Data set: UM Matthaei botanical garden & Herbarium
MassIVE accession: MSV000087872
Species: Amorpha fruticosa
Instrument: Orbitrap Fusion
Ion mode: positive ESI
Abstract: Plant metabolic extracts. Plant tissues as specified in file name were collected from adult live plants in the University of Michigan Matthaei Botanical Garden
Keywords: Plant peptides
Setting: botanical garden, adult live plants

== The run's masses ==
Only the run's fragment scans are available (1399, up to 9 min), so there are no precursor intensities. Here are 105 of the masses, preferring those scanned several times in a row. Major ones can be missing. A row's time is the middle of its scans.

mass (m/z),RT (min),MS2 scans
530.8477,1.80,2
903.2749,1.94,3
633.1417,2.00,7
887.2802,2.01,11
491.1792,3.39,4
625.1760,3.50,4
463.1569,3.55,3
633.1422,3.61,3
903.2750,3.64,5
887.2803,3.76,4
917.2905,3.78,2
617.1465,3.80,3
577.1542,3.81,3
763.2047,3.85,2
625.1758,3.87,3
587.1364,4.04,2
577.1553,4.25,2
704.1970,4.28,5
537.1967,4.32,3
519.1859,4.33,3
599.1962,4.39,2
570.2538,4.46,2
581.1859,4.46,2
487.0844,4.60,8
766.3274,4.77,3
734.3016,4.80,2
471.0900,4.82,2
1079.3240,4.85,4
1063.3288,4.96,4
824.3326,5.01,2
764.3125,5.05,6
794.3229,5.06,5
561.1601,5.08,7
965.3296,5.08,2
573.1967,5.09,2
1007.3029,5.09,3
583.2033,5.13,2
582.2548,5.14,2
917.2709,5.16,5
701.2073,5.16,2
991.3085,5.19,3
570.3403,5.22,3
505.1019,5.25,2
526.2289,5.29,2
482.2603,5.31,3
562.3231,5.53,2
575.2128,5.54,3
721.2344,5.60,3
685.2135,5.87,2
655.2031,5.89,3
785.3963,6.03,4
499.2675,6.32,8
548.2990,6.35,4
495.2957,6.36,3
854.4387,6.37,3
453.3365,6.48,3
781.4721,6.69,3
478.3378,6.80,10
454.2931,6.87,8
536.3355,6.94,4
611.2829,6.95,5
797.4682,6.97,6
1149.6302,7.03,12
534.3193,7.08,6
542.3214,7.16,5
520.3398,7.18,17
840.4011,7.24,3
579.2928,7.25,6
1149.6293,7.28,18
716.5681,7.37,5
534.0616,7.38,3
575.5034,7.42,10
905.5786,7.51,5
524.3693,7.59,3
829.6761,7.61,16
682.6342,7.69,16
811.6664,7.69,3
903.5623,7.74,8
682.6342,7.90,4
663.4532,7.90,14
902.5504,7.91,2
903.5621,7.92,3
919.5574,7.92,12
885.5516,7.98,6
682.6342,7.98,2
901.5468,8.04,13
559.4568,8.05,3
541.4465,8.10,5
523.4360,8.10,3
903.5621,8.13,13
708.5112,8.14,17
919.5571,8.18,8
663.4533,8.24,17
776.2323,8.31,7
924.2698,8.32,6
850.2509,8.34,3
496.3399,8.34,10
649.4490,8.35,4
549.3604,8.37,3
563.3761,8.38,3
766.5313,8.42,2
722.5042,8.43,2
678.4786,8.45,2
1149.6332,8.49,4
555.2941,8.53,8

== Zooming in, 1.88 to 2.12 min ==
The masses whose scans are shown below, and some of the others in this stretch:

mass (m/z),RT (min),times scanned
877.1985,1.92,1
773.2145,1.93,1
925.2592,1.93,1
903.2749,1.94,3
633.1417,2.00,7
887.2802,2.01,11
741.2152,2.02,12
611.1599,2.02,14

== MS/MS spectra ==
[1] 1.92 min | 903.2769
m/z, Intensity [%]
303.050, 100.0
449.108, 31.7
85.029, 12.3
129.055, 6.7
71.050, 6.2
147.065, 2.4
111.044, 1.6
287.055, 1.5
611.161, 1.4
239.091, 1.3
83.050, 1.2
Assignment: Assigned product ions: 449.108 C21H21O11+, 303.050 C15H11O7+, 129.055 C6H9O3+, 85.029 C4H5O2+. [M+H]+ of C39H50O24: CC1OC(OCC2OC(Oc3c(-c4ccc(O)cc4)oc4cc(OC5OC(CO)C(O)C(O)C5OC5OC(C)C(O)C(O)C5O)cc(O)c4c3=O)C(O)C(O)C2O)C(O)C(O)C1O, or an isomer much like it. (p = 0.96) Likely class: Flavonoids.

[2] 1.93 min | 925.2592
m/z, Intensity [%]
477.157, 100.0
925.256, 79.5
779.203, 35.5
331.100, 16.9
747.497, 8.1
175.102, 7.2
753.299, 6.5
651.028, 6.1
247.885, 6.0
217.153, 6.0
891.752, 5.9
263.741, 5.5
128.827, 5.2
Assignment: Comes out with scan 1, and together they fit one molecule, C39H50O24, as [M+H]+ there and [M+Na]+ here. That would make the ion C39H50NaO24+.

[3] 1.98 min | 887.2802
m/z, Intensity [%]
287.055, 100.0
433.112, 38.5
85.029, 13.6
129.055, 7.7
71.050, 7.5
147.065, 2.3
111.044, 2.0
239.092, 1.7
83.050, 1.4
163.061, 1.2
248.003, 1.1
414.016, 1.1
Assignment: Assigned product ions: 433.112 C21H21O10+, 287.055 C15H11O6+, 129.055 C6H9O3+, 85.029 C4H5O2+. Tentatively Astrasikokioside I, CC1OC(OCC2OC(Oc3c(-c4ccc(O)cc4)oc4cc(OC5OC(C)C(O)C(O)C5O)cc(O)c4c3=O)C(OC3OC(C)C(O)C(O)C3O)C(O)C2O)C(O)C(O)C1O or a related isomer (C39H50O23, [M+H]+). (p = 0.53). Likely class: Flavonoids.
Chance of each structure for C39H50O23 [M+H]+:
Astrasikokioside I, CC1OC(OCC2OC(Oc3c(-c4ccc(O)cc4)oc4cc(OC5OC(C)C(O)C(O)C5O)cc(O)c4c3=O)C(OC3OC(C)C(O)C(O)C3O)C(O)C2O)C(O)C(O)C1O, p=27%
Kaempferol 3-isorhamninoside-7-rhamnoside, CC1OC(Oc2cc(O)c3c(=O)c(OC4OC(COC5OC(C)C(OC6OC(C)C(O)C(O)C6O)C(O)C5O)C(O)C(O)C4O)c(-c4ccc(O)cc4)oc3c2)C(O)C(O)C1O, p=7%
CC1OC(Oc2cc(O)c3c(=O)c(OC4OC(COC5OC(C)C(O)C(O)C5OC5OC(C)C(O)C(O)C5O)C(O)C(O)C4O)c(-c4ccc(O)cc4)oc3c2)C(O)C(O)C1O, p=4%
none of these, p=62%

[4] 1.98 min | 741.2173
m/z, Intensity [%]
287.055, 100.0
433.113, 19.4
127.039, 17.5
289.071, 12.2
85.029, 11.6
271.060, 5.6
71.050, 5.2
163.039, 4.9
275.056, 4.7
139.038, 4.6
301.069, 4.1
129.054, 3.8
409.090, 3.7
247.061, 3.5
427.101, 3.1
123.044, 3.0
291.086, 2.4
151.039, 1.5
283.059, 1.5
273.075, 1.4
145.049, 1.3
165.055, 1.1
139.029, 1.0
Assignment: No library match. Formula: undetermined. By mass alone: 127.039 C6H7O3+, 85.029 C4H5O2+, 71.050 C4H7O+.

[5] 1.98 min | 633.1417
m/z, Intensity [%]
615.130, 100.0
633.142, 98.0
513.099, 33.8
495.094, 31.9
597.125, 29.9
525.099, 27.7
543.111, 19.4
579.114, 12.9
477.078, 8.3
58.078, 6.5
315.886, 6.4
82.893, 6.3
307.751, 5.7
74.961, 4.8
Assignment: Ion formula C27H30NaO16+; adduct and structure open. A better scan would help confirm this. (p = 0.97)

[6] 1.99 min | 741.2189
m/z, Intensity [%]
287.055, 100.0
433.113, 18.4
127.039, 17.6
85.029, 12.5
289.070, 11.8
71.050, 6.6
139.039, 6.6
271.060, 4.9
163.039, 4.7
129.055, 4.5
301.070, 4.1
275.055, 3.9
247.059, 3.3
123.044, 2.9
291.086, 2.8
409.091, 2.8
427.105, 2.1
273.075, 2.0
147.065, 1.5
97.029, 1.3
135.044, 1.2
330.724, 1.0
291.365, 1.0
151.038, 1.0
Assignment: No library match. Formula: undetermined. By mass alone: 139.039 C7H7O3+, 127.039 C6H7O3+, 85.029 C4H5O2+, 71.050 C4H7O+.

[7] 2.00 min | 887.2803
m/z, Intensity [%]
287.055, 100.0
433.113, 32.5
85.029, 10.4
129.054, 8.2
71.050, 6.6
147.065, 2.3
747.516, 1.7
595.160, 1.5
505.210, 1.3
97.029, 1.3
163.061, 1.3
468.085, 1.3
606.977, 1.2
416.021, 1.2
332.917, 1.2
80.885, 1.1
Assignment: Assigned ions: 433.113 C21H21O10+, 287.055 C15H11O6+, 85.029 C4H5O2+. Tentatively Astrasikokioside I, CC1OC(OCC2OC(Oc3c(-c4ccc(O)cc4)oc4cc(OC5OC(C)C(O)C(O)C5O)cc(O)c4c3=O)C(OC3OC(C)C(O)C(O)C3O)C(O)C2O)C(O)C(O)C1O or a related isomer (C39H50O23, [M+H]+). (p = 0.53). Likely class: Flavonoids.
Chance of each structure for C39H50O23 [M+H]+:
Astrasikokioside I, CC1OC(OCC2OC(Oc3c(-c4ccc(O)cc4)oc4cc(OC5OC(C)C(O)C(O)C5O)cc(O)c4c3=O)C(OC3OC(C)C(O)C(O)C3O)C(O)C2O)C(O)C(O)C1O, p=27%
Kaempferol 3-isorhamninoside-7-rhamnoside, CC1OC(Oc2cc(O)c3c(=O)c(OC4OC(COC5OC(C)C(OC6OC(C)C(O)C(O)C6O)C(O)C5O)C(O)C(O)C4O)c(-c4ccc(O)cc4)oc3c2)C(O)C(O)C1O, p=7%
CC1OC(Oc2cc(O)c3c(=O)c(OC4OC(COC5OC(C)C(O)C(O)C5OC5OC(C)C(O)C(O)C5O)C(O)C(O)C4O)c(-c4ccc(O)cc4)oc3c2)C(O)C(O)C1O, p=4%
none of these, p=62%

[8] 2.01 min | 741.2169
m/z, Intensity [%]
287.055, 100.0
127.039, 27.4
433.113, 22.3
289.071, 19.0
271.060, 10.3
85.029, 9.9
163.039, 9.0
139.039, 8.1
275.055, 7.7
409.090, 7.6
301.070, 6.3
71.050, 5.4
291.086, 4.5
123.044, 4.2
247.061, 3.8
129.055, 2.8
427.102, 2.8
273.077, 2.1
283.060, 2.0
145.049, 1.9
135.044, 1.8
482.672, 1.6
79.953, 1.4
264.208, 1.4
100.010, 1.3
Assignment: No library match. Ranked ion formulas (unconfirmed): C33H42O17P+ 0.09. By mass alone: 127.039 C6H7O3+, 85.029 C4H5O2+, 71.050 C4H7O+.

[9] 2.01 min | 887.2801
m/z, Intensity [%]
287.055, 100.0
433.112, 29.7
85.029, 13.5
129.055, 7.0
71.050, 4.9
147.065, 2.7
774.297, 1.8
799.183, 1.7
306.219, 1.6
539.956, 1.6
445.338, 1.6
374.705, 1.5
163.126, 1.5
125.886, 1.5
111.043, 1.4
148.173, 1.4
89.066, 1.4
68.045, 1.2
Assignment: Fragments: 433.112 C21H21O10+, 287.055 C15H11O6+, 129.055 C6H9O3+, 85.029 C4H5O2+, 71.050 C4H7O+. Tentatively Astrasikokioside I, CC1OC(OCC2OC(Oc3c(-c4ccc(O)cc4)oc4cc(OC5OC(C)C(O)C(O)C5O)cc(O)c4c3=O)C(OC3OC(C)C(O)C(O)C3O)C(O)C2O)C(O)C(O)C1O or a related isomer (C39H50O23, [M+H]+). (p = 0.53). Likely class: Flavonoids.
Chance of each structure for C39H50O23 [M+H]+:
Astrasikokioside I, CC1OC(OCC2OC(Oc3c(-c4ccc(O)cc4)oc4cc(OC5OC(C)C(O)C(O)C5O)cc(O)c4c3=O)C(OC3OC(C)C(O)C(O)C3O)C(O)C2O)C(O)C(O)C1O, p=27%
Kaempferol 3-isorhamninoside-7-rhamnoside, CC1OC(Oc2cc(O)c3c(=O)c(OC4OC(COC5OC(C)C(OC6OC(C)C(O)C(O)C6O)C(O)C5O)C(O)C(O)C4O)c(-c4ccc(O)cc4)oc3c2)C(O)C(O)C1O, p=7%
CC1OC(Oc2cc(O)c3c(=O)c(OC4OC(COC5OC(C)C(O)C(O)C5OC5OC(C)C(O)C(O)C5O)C(O)C(O)C4O)c(-c4ccc(O)cc4)oc3c2)C(O)C(O)C1O, p=4%
none of these, p=62%

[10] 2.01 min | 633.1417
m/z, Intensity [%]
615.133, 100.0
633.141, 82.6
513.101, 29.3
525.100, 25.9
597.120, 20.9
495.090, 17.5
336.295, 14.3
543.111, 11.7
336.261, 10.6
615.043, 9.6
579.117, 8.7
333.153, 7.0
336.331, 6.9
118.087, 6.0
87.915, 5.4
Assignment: Assigned product ions: 615.133 C27H28NaO15+, 513.101 C23H22NaO12+. Likely Luteolin 6-C-glucoside 8-C-arabinoside, O=c1cc(-c2ccc(O)c(O)c2)oc2c(C3OC(CO)C(O)C(O)C3O)c(O)c(C3OC(CO)C(O)C(O)C3O)c(O)c12 or a close isomer (C27H30O16, [M+Na]+). (p = 0.88).
Chance of each structure for C27H30O16 [M+Na]+:
Luteolin 6-C-glucoside 8-C-arabinoside, O=c1cc(-c2ccc(O)c(O)c2)oc2c(C3OC(CO)C(O)C(O)C3O)c(O)c(C3OC(CO)C(O)C(O)C3O)c(O)c12, p=35%
none of these, p=65%

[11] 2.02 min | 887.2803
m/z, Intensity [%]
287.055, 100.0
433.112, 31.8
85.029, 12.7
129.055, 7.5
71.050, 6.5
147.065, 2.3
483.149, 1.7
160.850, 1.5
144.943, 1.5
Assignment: Assigned product ions: 433.112 C21H21O10+, 287.055 C15H11O6+, 85.029 C4H5O2+. Tentatively Astrasikokioside I, CC1OC(OCC2OC(Oc3c(-c4ccc(O)cc4)oc4cc(OC5OC(C)C(O)C(O)C5O)cc(O)c4c3=O)C(OC3OC(C)C(O)C(O)C3O)C(O)C2O)C(O)C(O)C1O or a related isomer (C39H50O23, [M+H]+). (p = 0.53). Likely class: Flavonoids.
Chance of each structure for C39H50O23 [M+H]+:
Astrasikokioside I, CC1OC(OCC2OC(Oc3c(-c4ccc(O)cc4)oc4cc(OC5OC(C)C(O)C(O)C5O)cc(O)c4c3=O)C(OC3OC(C)C(O)C(O)C3O)C(O)C2O)C(O)C(O)C1O, p=27%
Kaempferol 3-isorhamninoside-7-rhamnoside, CC1OC(Oc2cc(O)c3c(=O)c(OC4OC(COC5OC(C)C(OC6OC(C)C(O)C(O)C6O)C(O)C5O)C(O)C(O)C4O)c(-c4ccc(O)cc4)oc3c2)C(O)C(O)C1O, p=7%
CC1OC(Oc2cc(O)c3c(=O)c(OC4OC(COC5OC(C)C(O)C(O)C5OC5OC(C)C(O)C(O)C5O)C(O)C(O)C4O)c(-c4ccc(O)cc4)oc3c2)C(O)C(O)C1O, p=4%
none of these, p=62%

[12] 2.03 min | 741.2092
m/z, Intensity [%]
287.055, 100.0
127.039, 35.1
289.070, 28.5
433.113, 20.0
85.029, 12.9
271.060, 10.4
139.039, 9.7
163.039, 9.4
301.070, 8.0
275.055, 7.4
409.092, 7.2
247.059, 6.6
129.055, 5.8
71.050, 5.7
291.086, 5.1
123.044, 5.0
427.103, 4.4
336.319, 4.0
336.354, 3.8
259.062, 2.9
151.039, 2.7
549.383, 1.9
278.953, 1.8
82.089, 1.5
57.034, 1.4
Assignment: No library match. Formula: undetermined. By mass alone: 129.055 C6H9O3+, 127.039 C6H7O3+, 123.044 C7H7O2+, 85.029 C4H5O2+, 71.050 C4H7O+.

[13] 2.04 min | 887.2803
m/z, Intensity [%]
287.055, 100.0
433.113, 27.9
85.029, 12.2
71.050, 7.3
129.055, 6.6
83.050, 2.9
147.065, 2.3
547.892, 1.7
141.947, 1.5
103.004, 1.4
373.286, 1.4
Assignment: Fragments: 433.113 C21H21O10+, 287.055 C15H11O6+. Tentatively Astrasikokioside I, CC1OC(OCC2OC(Oc3c(-c4ccc(O)cc4)oc4cc(OC5OC(C)C(O)C(O)C5O)cc(O)c4c3=O)C(OC3OC(C)C(O)C(O)C3O)C(O)C2O)C(O)C(O)C1O or a related isomer (C39H50O23, [M+H]+). (p = 0.53). Likely class: Flavonoids.
Chance of each structure for C39H50O23 [M+H]+:
Astrasikokioside I, CC1OC(OCC2OC(Oc3c(-c4ccc(O)cc4)oc4cc(OC5OC(C)C(O)C(O)C5O)cc(O)c4c3=O)C(OC3OC(C)C(O)C(O)C3O)C(O)C2O)C(O)C(O)C1O, p=27%
Kaempferol 3-isorhamninoside-7-rhamnoside, CC1OC(Oc2cc(O)c3c(=O)c(OC4OC(COC5OC(C)C(OC6OC(C)C(O)C(O)C6O)C(O)C5O)C(O)C(O)C4O)c(-c4ccc(O)cc4)oc3c2)C(O)C(O)C1O, p=7%
CC1OC(Oc2cc(O)c3c(=O)c(OC4OC(COC5OC(C)C(O)C(O)C5OC5OC(C)C(O)C(O)C5O)C(O)C(O)C4O)c(-c4ccc(O)cc4)oc3c2)C(O)C(O)C1O, p=4%
none of these, p=62%

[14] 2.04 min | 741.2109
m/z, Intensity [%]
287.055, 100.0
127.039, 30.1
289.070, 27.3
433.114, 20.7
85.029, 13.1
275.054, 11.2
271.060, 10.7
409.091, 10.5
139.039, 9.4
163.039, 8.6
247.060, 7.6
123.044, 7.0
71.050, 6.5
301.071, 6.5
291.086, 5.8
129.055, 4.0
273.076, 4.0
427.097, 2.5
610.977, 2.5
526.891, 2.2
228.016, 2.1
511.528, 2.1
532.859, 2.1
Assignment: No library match. Formula: undetermined. By mass alone: 139.039 C7H7O3+, 127.039 C6H7O3+, 85.029 C4H5O2+, 71.050 C4H7O+.

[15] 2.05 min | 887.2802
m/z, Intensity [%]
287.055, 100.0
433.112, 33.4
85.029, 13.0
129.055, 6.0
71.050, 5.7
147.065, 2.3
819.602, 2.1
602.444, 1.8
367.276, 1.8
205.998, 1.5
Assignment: Tentatively Astrasikokioside I, CC1OC(OCC2OC(Oc3c(-c4ccc(O)cc4)oc4cc(OC5OC(C)C(O)C(O)C5O)cc(O)c4c3=O)C(OC3OC(C)C(O)C(O)C3O)C(O)C2O)C(O)C(O)C1O or a related isomer (C39H50O23, [M+H]+). (p = 0.53). Likely class: Flavonoids.
Chance of each structure for C39H50O23 [M+H]+:
Astrasikokioside I, CC1OC(OCC2OC(Oc3c(-c4ccc(O)cc4)oc4cc(OC5OC(C)C(O)C(O)C5O)cc(O)c4c3=O)C(OC3OC(C)C(O)C(O)C3O)C(O)C2O)C(O)C(O)C1O, p=27%
Kaempferol 3-isorhamninoside-7-rhamnoside, CC1OC(Oc2cc(O)c3c(=O)c(OC4OC(COC5OC(C)C(OC6OC(C)C(O)C(O)C6O)C(O)C5O)C(O)C(O)C4O)c(-c4ccc(O)cc4)oc3c2)C(O)C(O)C1O, p=7%
CC1OC(Oc2cc(O)c3c(=O)c(OC4OC(COC5OC(C)C(O)C(O)C5OC5OC(C)C(O)C(O)C5O)C(O)C(O)C4O)c(-c4ccc(O)cc4)oc3c2)C(O)C(O)C1O, p=4%
none of these, p=62%

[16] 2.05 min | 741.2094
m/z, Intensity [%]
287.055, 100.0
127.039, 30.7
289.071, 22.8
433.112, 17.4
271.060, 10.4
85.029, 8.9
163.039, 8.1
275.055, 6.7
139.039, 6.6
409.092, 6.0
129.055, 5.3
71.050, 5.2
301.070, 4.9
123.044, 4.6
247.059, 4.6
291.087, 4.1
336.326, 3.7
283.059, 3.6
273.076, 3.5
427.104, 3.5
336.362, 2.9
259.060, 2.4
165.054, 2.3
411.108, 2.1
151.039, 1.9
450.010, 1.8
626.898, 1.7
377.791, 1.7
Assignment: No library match. Formula: undetermined. By mass alone: 129.055 C6H9O3+, 127.039 C6H7O3+, 85.029 C4H5O2+, 71.050 C4H7O+.

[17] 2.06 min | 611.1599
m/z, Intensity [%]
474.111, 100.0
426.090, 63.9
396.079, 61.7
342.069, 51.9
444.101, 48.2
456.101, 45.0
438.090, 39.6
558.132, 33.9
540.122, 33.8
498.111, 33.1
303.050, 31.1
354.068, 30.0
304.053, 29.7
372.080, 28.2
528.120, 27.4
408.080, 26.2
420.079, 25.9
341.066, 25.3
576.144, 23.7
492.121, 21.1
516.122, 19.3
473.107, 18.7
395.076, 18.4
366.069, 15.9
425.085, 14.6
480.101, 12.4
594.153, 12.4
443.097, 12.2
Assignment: Ion formula C27H31O16+; adduct and structure open. A better scan would help confirm this.

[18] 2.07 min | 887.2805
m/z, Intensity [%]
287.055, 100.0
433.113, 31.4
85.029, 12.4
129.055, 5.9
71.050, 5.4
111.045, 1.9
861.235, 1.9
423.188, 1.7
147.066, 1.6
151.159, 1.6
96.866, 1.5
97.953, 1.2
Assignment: Fragments: 433.113 C21H21O10+, 287.055 C15H11O6+. Tentatively Astrasikokioside I, CC1OC(OCC2OC(Oc3c(-c4ccc(O)cc4)oc4cc(OC5OC(C)C(O)C(O)C5O)cc(O)c4c3=O)C(OC3OC(C)C(O)C(O)C3O)C(O)C2O)C(O)C(O)C1O or a related isomer (C39H50O23, [M+H]+). (p = 0.53). Likely class: Flavonoids.
Chance of each structure for C39H50O23 [M+H]+:
Astrasikokioside I, CC1OC(OCC2OC(Oc3c(-c4ccc(O)cc4)oc4cc(OC5OC(C)C(O)C(O)C5O)cc(O)c4c3=O)C(OC3OC(C)C(O)C(O)C3O)C(O)C2O)C(O)C(O)C1O, p=27%
Kaempferol 3-isorhamninoside-7-rhamnoside, CC1OC(Oc2cc(O)c3c(=O)c(OC4OC(COC5OC(C)C(OC6OC(C)C(O)C(O)C6O)C(O)C5O)C(O)C(O)C4O)c(-c4ccc(O)cc4)oc3c2)C(O)C(O)C1O, p=7%
CC1OC(Oc2cc(O)c3c(=O)c(OC4OC(COC5OC(C)C(O)C(O)C5OC5OC(C)C(O)C(O)C5O)C(O)C(O)C4O)c(-c4ccc(O)cc4)oc3c2)C(O)C(O)C1O, p=4%
none of these, p=62%

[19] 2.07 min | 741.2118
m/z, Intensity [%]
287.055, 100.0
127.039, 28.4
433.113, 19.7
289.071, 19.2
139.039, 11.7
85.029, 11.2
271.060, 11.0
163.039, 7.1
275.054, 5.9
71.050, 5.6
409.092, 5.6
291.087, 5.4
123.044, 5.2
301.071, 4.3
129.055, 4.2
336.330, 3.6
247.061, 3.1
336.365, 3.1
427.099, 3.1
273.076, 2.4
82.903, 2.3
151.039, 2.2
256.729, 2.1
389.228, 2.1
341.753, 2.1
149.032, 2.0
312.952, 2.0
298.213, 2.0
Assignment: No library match. Formula: undetermined. By mass alone: 127.039 C6H7O3+, 123.044 C7H7O2+, 85.029 C4H5O2+, 71.050 C4H7O+.

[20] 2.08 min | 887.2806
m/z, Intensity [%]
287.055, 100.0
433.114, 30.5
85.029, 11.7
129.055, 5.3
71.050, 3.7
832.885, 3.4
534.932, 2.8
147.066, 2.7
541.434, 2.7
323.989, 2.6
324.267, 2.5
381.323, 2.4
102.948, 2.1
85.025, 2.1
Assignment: Peaks explained: 433.114 C21H21O10+, 287.055 C15H11O6+, 129.055 C6H9O3+, 85.029 C4H5O2+. Tentatively Astrasikokioside I, CC1OC(OCC2OC(Oc3c(-c4ccc(O)cc4)oc4cc(OC5OC(C)C(O)C(O)C5O)cc(O)c4c3=O)C(OC3OC(C)C(O)C(O)C3O)C(O)C2O)C(O)C(O)C1O or a related isomer (C39H50O23, [M+H]+). (p = 0.53). Likely class: Flavonoids.
Chance of each structure for C39H50O23 [M+H]+:
Astrasikokioside I, CC1OC(OCC2OC(Oc3c(-c4ccc(O)cc4)oc4cc(OC5OC(C)C(O)C(O)C5O)cc(O)c4c3=O)C(OC3OC(C)C(O)C(O)C3O)C(O)C2O)C(O)C(O)C1O, p=27%
Kaempferol 3-isorhamninoside-7-rhamnoside, CC1OC(Oc2cc(O)c3c(=O)c(OC4OC(COC5OC(C)C(OC6OC(C)C(O)C(O)C6O)C(O)C5O)C(O)C(O)C4O)c(-c4ccc(O)cc4)oc3c2)C(O)C(O)C1O, p=7%
CC1OC(Oc2cc(O)c3c(=O)c(OC4OC(COC5OC(C)C(O)C(O)C5OC5OC(C)C(O)C(O)C5O)C(O)C(O)C4O)c(-c4ccc(O)cc4)oc3c2)C(O)C(O)C1O, p=4%
none of these, p=62%

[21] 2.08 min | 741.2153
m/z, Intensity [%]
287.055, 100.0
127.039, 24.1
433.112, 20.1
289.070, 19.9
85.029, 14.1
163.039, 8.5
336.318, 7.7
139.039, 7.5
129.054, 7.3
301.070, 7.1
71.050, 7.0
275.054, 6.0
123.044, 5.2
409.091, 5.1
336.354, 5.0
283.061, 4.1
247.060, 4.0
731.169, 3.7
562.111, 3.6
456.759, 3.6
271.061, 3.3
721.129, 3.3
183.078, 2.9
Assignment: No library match. Ranked ion formulas (unconfirmed): C33H42O17P+ 0.34; C38H38NaO14+ 0.13. By mass alone: 127.039 C6H7O3+, 123.044 C7H7O2+, 85.029 C4H5O2+, 71.050 C4H7O+.

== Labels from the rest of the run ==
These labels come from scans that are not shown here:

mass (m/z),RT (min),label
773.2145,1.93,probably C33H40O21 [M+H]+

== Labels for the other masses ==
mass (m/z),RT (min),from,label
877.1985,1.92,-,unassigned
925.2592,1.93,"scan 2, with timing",probably [M+Na]+ of the molecule that gives 903.2749 (C39H50O24)
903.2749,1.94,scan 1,"CC1OC(OCC2OC(Oc3c(-c4ccc(O)cc4)oc4cc(OC5OC(CO)C(O)C(O)C5OC5OC(C)C(O)C(O)C5O)cc(O)c4c3=O)C(O)C(O)C2O)C(O)C(O)C1O or an isomer, C39H50O24 [M+H]+"
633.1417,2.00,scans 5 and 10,"likely Luteolin 6-C-glucoside 8-C-arabinoside or an isomer, C27H30O16 [M+Na]+"
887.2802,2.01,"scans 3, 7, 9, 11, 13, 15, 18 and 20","tentatively Astrasikokioside I or an isomer, C39H50O23 [M+H]+"
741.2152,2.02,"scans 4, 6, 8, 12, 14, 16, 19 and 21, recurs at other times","unassigned (perhaps background, or a peak's tail)"
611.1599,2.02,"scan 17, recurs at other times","probably C27H31O16+ (perhaps background, or a peak's tail)"

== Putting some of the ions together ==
- At 1.94 min, 2 masses probably come from one molecule, CC1OC(OCC2OC(Oc3c(-c4ccc(O)cc4)oc4cc(OC5OC(CO)C(O)C(O)C5OC5OC(C)C(O)C(O)C5O)cc(O)c4c3=O)C(O)C(O)C2O)C(O)C(O)C1O or an isomer (C39H50O24): 903.2749 [M+H]+ and 925.2592 [M+Na]+.